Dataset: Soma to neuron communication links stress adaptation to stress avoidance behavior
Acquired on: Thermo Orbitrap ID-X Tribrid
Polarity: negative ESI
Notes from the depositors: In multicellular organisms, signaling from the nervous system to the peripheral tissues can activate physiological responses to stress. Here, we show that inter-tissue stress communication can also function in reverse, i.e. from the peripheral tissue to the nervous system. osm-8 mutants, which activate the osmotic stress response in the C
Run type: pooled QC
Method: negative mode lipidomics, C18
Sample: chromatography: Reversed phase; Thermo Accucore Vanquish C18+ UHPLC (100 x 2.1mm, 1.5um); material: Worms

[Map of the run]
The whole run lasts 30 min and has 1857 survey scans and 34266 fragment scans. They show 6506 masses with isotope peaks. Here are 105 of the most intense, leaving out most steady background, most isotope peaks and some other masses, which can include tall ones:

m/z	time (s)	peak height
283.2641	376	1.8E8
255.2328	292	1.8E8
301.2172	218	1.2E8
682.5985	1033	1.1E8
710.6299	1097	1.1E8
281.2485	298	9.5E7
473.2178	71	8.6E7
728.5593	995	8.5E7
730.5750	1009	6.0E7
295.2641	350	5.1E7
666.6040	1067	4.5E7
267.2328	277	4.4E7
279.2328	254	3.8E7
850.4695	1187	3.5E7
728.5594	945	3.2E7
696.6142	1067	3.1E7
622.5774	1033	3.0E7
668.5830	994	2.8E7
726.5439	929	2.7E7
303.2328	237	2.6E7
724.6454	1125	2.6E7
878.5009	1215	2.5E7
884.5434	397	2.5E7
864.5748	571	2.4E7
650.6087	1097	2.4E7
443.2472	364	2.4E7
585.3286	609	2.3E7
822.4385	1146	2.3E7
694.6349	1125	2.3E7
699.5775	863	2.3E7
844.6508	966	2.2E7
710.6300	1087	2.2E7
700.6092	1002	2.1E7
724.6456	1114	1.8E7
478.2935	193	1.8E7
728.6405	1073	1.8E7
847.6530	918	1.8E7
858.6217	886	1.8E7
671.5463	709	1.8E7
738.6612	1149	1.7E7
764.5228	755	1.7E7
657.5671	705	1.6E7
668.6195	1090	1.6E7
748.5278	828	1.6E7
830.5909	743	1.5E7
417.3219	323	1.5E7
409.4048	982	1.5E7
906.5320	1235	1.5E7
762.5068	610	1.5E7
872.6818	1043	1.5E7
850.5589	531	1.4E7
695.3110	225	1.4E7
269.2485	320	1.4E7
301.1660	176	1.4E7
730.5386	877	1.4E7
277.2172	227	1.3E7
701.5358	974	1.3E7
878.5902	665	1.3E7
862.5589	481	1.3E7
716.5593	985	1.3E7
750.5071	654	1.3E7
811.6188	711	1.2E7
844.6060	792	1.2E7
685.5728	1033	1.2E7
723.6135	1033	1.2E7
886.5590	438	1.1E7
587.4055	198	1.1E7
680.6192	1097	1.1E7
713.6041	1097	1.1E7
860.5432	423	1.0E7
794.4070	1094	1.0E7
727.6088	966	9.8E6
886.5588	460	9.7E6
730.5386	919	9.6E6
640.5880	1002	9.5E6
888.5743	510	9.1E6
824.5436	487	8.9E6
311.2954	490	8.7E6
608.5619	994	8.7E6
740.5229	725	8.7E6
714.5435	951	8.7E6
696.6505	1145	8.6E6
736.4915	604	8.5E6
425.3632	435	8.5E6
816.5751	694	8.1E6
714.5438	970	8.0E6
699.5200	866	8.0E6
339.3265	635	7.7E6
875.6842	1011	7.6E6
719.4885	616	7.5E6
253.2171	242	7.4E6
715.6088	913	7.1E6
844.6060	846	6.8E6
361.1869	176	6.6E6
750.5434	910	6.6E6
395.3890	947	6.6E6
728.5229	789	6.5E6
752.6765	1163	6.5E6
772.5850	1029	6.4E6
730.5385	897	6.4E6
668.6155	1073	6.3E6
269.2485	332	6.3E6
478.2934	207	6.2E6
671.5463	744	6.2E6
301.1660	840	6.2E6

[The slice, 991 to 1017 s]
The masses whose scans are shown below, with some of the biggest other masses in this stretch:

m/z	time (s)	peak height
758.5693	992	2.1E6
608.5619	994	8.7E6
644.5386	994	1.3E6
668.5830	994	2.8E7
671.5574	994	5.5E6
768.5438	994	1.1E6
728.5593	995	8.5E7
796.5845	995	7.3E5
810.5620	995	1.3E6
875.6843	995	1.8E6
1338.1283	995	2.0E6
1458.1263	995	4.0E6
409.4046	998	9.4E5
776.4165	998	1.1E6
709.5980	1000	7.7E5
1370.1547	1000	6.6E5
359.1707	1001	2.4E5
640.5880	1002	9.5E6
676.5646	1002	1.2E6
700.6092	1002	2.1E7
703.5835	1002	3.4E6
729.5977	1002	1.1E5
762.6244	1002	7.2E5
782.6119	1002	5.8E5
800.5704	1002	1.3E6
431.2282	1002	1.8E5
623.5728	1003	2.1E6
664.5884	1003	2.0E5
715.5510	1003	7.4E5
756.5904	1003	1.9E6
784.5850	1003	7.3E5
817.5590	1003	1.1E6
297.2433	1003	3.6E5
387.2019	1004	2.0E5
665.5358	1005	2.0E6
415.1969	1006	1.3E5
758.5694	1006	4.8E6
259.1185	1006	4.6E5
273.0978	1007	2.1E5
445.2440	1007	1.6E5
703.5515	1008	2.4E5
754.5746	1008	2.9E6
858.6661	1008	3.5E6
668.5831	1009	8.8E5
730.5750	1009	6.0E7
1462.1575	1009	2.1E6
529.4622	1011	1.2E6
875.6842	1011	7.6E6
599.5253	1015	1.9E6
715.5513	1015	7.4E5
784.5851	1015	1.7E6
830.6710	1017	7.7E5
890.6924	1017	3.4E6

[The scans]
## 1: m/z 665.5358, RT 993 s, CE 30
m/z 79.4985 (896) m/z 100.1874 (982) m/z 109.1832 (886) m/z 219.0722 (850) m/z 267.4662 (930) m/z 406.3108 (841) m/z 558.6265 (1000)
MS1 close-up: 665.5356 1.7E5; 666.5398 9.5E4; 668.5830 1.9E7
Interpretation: Reads as inorganic or metal-containing ion. A better scan would help confirm this. Confidence 0.78.

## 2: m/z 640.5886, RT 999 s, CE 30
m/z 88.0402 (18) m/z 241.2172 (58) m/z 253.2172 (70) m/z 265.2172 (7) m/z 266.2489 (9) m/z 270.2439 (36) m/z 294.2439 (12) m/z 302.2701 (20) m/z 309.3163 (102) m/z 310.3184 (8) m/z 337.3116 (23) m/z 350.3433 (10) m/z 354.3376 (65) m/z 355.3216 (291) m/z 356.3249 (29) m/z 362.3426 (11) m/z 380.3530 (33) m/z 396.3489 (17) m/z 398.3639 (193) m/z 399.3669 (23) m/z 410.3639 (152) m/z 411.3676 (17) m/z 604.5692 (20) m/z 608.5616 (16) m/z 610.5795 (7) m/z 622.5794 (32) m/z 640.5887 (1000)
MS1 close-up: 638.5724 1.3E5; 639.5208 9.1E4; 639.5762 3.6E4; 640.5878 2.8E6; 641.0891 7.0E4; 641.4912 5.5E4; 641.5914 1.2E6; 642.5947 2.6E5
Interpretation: Composition C39H78NO5-; not identified further. Confidence 1.00. Class: Sphingolipids.
Peak assignments:
- 640.5887: C39H78NO5- precursor
- 622.5794: C39H76NO4- (H2O lost)
- 608.5616: C38H74NO4- (CH4O lost)
- 410.3639: C25H48NO3-
- 398.3639: C24H48NO3-
- 396.3489: C24H46NO3-
- 380.3530: C24H46NO2-
- 355.3216: C22H43O3-
- 354.3376: C22H44NO2-
- 337.3116: C22H41O2-
- 309.3163: C21H41O-
- 302.2701: C17H36NO3-
- 294.2439: C18H32NO2-
- 270.2439: C16H32NO2-
- 253.2172: C16H29O2-
- 241.2172: C15H29O2-
- 88.0402: C3H6NO2-

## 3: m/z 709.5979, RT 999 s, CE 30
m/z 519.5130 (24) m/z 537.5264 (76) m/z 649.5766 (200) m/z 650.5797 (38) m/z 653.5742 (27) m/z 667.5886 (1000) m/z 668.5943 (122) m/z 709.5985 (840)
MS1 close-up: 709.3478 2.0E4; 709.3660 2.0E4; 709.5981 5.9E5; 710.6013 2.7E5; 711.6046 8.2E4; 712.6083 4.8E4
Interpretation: Composition C43H81O7-; not identified further. Confidence 0.98.
Peak assignments:
- 709.5985: C43H81O7- precursor
- 667.5886: C41H79O6- (C2H2O lost)
- 649.5766: C41H77O5- (C2H4O2 lost)
- 537.5264: C35H69O3-

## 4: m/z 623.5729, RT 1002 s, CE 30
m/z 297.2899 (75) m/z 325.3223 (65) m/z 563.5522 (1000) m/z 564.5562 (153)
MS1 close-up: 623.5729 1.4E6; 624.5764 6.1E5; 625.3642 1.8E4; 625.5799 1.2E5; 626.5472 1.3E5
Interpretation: Likely formula C36H72N2O2 ([M+CH3COO]-, ion C38H75N2O4-). Confidence 0.97.
Chance of each structure for C36H72N2O2 [M+CH3COO]-:
- N-[2-(hexadecanoylamino)ethyl]octadecanamide, CCCCCCCCCCCCCCCCCC(=O)NCCNC(=O)CCCCCCCCCCCCCCC (0.12)
- other (0.88)
Peak assignments:
- 563.5522: C36H71N2O2- (C2H4O2 lost)
- 325.3223: C20H41N2O-

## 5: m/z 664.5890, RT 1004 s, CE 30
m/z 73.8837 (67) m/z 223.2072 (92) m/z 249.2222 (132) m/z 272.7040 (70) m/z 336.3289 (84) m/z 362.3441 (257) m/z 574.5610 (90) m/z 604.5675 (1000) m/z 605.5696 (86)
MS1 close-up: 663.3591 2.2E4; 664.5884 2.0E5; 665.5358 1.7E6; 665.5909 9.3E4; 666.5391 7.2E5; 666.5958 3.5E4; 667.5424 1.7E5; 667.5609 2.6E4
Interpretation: Likely formula C39H75NO3 ([M+CH3COO]-, ion C41H78NO5-). Confidence 0.95. Class: Sphingolipids.
Peak assignments:
- 604.5675: C39H74NO3- (C2H4O2 lost)
- 249.2222: C17H29O-
- 223.2072: C15H27O-

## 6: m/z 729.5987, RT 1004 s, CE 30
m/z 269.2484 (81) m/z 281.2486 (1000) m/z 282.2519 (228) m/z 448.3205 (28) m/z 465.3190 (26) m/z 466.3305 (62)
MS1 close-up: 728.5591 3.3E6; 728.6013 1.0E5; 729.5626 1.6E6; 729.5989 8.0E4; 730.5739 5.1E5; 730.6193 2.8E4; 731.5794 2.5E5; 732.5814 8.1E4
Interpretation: Formula candidates: C41H81N2O8- 0.39. The spectrum may be mixed.

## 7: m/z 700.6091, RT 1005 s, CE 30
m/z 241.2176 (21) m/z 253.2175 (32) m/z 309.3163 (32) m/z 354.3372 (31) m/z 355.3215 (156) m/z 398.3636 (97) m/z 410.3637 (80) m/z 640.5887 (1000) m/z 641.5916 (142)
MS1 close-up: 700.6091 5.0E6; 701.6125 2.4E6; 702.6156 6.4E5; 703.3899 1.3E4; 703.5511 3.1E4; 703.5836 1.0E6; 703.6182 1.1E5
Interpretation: [M+CH3COO]- of Cer 39:0;O4, C39H79NO5. Confidence 0.96.
Peak assignments:
- 640.5887: C39H78NO5- (C2H4O2 lost)
- 410.3637: C25H48NO3-
- 398.3636: C24H48NO3-
- 355.3215: C22H43O3-

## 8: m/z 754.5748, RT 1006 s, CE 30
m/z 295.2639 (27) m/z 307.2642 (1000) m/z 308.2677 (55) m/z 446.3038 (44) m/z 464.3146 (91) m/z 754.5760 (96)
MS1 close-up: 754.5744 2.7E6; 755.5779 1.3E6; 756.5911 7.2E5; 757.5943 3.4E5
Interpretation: [M-H]- of PE O-38:3, C43H82NO7P. Confidence 0.99.
Peak assignments:
- 754.5760: C43H81NO7P- precursor
- 464.3146: C23H47NO6P-
- 446.3038: C23H45NO5P-
- 307.2642: C20H35O2-

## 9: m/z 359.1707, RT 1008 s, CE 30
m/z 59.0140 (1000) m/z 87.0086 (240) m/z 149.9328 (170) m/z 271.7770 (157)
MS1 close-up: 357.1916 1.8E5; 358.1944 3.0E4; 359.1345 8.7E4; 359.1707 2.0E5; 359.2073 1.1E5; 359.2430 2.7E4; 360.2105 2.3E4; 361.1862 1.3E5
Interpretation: Composition C17H27O8-; not identified further. Confidence 0.91.
Peak assignments:
- 87.0086: C3H3O3-
- 59.0140: C2H3O2-

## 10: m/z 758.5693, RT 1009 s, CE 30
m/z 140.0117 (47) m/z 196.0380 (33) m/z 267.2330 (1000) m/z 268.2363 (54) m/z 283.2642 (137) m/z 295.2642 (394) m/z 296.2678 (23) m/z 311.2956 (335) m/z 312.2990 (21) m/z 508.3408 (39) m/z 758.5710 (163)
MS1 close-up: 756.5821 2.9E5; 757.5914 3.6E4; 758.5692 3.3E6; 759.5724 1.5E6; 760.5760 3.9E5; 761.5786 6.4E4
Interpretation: phosphatidylethanolamine; PE 37:1; C42H82NO8P; [M-H]-. Only the total of carbons and double bonds is known.
Peak assignments:
- 758.5710: C42H81NO8P- precursor
- 311.2956: C20H39O2-
- 295.2642: C19H35O2-
- 283.2642: C18H35O2-
- 267.2330: C17H31O2-
- 140.0117: C2H7NO4P-

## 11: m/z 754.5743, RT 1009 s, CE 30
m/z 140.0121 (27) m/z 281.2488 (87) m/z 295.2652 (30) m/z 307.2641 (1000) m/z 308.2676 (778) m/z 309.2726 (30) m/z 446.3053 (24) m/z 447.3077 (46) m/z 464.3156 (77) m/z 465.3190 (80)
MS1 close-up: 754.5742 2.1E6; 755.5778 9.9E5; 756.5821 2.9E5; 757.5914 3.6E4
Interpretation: Likely formula C43H82NO7P ([M-H]-, ion C43H81NO7P-). Confidence 0.94. Class: Glycerophospholipids.
Peak assignments:
- 464.3156: C23H47NO6P-
- 307.2641: C20H35O2-
- 281.2488: C18H33O2-

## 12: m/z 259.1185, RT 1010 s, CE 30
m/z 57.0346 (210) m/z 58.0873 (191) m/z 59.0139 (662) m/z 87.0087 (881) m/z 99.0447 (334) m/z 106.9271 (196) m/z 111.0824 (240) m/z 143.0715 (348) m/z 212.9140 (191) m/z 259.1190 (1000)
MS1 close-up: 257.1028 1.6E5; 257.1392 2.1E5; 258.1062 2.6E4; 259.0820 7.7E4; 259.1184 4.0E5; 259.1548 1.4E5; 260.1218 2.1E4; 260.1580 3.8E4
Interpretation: Composition C12H19O6-; not identified further. Confidence 1.00.
Peak assignments:
- 259.1190: C12H19O6- precursor
- 143.0715: C7H11O3-
- 111.0824: C7H11O-
- 99.0447: C5H7O2-
- 87.0087: C3H3O3-
- 59.0139: C2H3O2-
- 57.0346: C3H5O-

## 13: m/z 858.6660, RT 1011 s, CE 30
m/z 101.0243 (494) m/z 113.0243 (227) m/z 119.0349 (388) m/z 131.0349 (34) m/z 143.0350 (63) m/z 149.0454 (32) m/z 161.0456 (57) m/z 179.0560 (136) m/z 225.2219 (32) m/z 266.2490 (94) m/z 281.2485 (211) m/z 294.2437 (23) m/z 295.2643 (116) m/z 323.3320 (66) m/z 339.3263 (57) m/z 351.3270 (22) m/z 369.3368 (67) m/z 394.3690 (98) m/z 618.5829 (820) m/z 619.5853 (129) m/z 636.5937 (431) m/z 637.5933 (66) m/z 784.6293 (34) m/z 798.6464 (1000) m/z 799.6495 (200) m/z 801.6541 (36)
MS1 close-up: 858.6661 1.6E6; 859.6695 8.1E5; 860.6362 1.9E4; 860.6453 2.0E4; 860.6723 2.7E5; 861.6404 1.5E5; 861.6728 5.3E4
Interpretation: Likely formula C46H89NO9 ([M+CH3COO]-, ion C48H92NO11-). Confidence 0.99. Class: Fatty Acyls.
Peak assignments:
- 798.6464: C46H88NO9- (C2H4O2 lost)
- 636.5937: C40H78NO4-
- 618.5829: C40H76NO3-
- 394.3690: C25H48NO2-
- 369.3368: C23H45O3-
- 339.3263: C22H43O2-
- 323.3320: C22H43O-
- 295.2643: C19H35O2-
- 281.2485: C18H33O2-
- 266.2490: C17H32NO-
- 179.0560: C6H11O6-
- 161.0456: C6H9O5-
- 143.0350: C6H7O4-
- 119.0349: C4H7O4-
- 113.0243: C5H5O3-
- 101.0243: C4H5O3-

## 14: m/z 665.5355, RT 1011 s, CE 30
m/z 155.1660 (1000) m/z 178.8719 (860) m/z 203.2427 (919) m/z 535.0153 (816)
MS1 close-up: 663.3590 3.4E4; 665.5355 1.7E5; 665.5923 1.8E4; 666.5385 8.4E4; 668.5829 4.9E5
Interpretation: Reads as inorganic or metal-containing ion. A better scan would help confirm this. Confidence 0.78.

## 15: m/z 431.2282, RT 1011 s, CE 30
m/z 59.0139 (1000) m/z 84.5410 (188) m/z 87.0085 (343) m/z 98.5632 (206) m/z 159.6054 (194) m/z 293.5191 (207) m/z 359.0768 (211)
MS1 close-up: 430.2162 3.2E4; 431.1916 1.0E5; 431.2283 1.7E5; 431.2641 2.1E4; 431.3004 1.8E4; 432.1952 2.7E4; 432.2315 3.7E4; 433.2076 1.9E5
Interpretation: Best ion formula, uncertain: C21H35O9-. Confidence 0.85.
Peak assignments:
- 87.0085: C3H3O3-
- 59.0139: C2H3O2-

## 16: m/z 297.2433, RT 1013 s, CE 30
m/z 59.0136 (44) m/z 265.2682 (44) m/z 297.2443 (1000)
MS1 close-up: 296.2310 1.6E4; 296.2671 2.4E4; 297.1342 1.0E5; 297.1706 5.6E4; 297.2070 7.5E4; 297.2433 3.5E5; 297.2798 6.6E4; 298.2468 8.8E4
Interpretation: Best ion formula, uncertain: C18H33O3-. A better scan would help confirm this.

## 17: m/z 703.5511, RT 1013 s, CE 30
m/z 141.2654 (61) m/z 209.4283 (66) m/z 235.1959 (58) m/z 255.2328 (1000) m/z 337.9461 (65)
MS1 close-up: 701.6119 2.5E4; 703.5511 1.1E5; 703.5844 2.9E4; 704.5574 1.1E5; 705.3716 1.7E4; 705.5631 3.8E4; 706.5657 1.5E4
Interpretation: Best ion formula, uncertain: C43H75O7-. Confidence 0.74.
Chance of each structure for C42H74O5 [M+HCOO]-:
- (2-hexadecanoyloxy-3-phenylmethoxypropyl) hexadecanoate, CCCCCCCCCCCCCCCC(=O)OCC(COCc1ccccc1)OC(=O)CCCCCCCCCCCCCCC (0.08)
- CCCCCCCCCCCCCCCC(=O)OC1CCC2(C)C(CCC3C2CC(O)C2(C)C(C(C)CCC(=O)OCC)CCC32)C1 (in silico) (0.03)
- other (0.89)
Peak assignments:
- 255.2328: C16H31O2-

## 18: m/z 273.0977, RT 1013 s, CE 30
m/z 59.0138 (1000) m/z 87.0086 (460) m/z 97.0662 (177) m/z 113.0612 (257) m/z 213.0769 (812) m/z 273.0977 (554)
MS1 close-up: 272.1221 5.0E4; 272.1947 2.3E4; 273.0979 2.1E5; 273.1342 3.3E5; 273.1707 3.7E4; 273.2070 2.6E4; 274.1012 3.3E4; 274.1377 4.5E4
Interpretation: Composition C12H17O7-; not identified further. Confidence 0.99.
Peak assignments:
- 273.0977: C12H17O7- precursor
- 213.0769: C10H13O5- (C2H4O2 lost)
- 113.0612: C6H9O2-
- 97.0662: C6H9O-
- 87.0086: C3H3O3-
- 59.0138: C2H3O2-

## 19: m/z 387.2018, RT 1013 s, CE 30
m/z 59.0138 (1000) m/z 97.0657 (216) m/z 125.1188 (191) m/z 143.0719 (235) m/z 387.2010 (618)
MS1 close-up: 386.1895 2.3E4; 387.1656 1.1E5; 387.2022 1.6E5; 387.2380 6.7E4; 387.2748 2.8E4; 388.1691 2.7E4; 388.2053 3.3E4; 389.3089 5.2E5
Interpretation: Composition C19H31O8-; not identified further. Confidence 0.94.
Peak assignments:
- 387.2010: C19H31O8- precursor
- 143.0719: C7H11O3-
- 97.0657: C6H9O-
- 59.0138: C2H3O2-

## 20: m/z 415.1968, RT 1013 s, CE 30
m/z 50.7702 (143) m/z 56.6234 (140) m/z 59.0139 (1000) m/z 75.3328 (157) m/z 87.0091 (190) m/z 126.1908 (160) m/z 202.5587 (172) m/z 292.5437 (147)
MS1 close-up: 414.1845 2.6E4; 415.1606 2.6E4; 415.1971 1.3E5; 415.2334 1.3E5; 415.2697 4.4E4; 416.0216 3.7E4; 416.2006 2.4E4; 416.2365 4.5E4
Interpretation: Composition C20H31O9-; not identified further. Confidence 0.96. The spectrum may be mixed.
Peak assignments:
- 87.0091: C3H3O3-
- 59.0139: C2H3O2-

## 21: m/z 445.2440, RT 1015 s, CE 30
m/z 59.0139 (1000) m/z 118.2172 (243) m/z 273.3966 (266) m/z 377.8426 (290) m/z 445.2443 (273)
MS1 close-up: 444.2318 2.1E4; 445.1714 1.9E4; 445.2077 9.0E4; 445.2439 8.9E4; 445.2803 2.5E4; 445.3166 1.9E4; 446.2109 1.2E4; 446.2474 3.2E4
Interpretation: Composition C22H37O9-; not identified further. A better scan would help confirm this. Confidence 0.91. The spectrum may be mixed.
Peak assignments:
- 445.2443: C22H37O9- precursor
- 59.0139: C2H3O2-

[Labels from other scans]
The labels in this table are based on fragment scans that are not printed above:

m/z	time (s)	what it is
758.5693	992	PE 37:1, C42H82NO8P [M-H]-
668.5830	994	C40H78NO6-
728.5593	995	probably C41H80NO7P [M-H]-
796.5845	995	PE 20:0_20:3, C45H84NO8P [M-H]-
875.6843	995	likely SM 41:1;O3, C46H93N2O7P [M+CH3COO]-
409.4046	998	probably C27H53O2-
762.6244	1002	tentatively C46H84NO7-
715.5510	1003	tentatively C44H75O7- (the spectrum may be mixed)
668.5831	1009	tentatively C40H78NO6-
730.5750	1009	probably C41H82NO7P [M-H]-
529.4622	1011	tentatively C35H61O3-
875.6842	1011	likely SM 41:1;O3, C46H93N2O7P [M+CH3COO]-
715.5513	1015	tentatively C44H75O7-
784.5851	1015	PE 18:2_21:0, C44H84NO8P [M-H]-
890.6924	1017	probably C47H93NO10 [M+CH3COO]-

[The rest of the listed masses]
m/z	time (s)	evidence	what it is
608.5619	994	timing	probably [M-H]- of the molecule that gives 668.5830 (C38H75NO4)
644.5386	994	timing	probably [M+Cl]- of the molecule that gives 668.5830 (C38H75NO4)
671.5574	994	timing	probably [M+NO3]- of the molecule that gives 668.5830 (C38H75NO4)
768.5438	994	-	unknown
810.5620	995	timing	probably [M-H+CH3COONa]- of the molecule that gives 728.5593 (C41H80NO7P)
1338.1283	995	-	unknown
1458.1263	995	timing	probably [2M-H]- of the molecule that gives 728.5593 (C41H80NO7P)
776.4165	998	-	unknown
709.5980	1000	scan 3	C43H81O7-
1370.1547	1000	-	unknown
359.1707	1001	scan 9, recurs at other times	C17H27O8- (perhaps background, or a peak's tail)
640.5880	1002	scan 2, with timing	probably [M-H]- of the molecule that gives 700.6092 (Cer 39:0;O4)
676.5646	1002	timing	probably [M+Cl]- of the molecule that gives 700.6092 (Cer 39:0;O4)
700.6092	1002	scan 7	Cer 39:0;O4, C39H79NO5 [M+CH3COO]-
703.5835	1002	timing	probably [M+NO3]- of the molecule that gives 700.6092 (Cer 39:0;O4)
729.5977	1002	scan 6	unknown
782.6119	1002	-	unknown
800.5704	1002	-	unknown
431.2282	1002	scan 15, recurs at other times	tentatively C21H35O9- (perhaps background, or a peak's tail)
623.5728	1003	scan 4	probably C36H72N2O2 [M+CH3COO]-
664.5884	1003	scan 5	probably C39H75NO3 [M+CH3COO]-
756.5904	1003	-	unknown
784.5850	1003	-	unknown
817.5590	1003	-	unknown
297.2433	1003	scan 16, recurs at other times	tentatively C18H33O3- (perhaps background, or a peak's tail)
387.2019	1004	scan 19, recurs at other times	C19H31O8- (perhaps background, or a peak's tail)
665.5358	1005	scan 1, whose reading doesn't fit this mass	unknown
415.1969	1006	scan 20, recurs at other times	C20H31O9- (the spectrum may be mixed) (perhaps background, or a peak's tail)
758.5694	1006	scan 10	PE 37:1, C42H82NO8P [M-H]-
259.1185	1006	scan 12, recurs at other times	C12H19O6- (perhaps background, or a peak's tail)
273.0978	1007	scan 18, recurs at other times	C12H17O7- (perhaps background, or a peak's tail)
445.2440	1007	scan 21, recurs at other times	probably C22H37O9- (the spectrum may be mixed) (perhaps background, or a peak's tail)
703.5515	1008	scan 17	tentatively C43H75O7-
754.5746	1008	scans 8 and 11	PE O-38:3, C43H82NO7P [M-H]-
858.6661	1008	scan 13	probably C46H89NO9 [M+CH3COO]-
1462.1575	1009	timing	probably [2M-H]- of the molecule that gives 730.5750 (C41H82NO7P)
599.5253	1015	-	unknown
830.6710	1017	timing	probably [M-H]- of the molecule that gives 890.6924 (C47H93NO10)

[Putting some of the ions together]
- At 994 s, 4 masses probably come from one molecule, C38H75NO4: 668.5830 [M+CH3COO]-, 608.5619 [M-H]-, 644.5386 [M+Cl]- and 671.5574 [M+NO3]-.
- At 995 s, 3 masses probably come from one molecule, C41H80NO7P: 728.5593 [M-H]-, 810.5620 [M-H+CH3COONa]- and 1458.1263 [2M-H]-.
- At 1002 s, 4 masses probably come from one molecule, Cer 39:0;O4 (C39H79NO5): 700.6092 [M+CH3COO]-, 640.5880 [M-H]-, 676.5646 [M+Cl]- and 703.5835 [M+NO3]-.
- At 1009 s, 2 masses probably come from one molecule, C41H82NO7P: 730.5750 [M-H]- and 1462.1575 [2M-H]-.
- At 1017 s, 2 masses probably come from one molecule, C47H93NO10: 890.6924 [M+CH3COO]- and 830.6710 [M-H]-.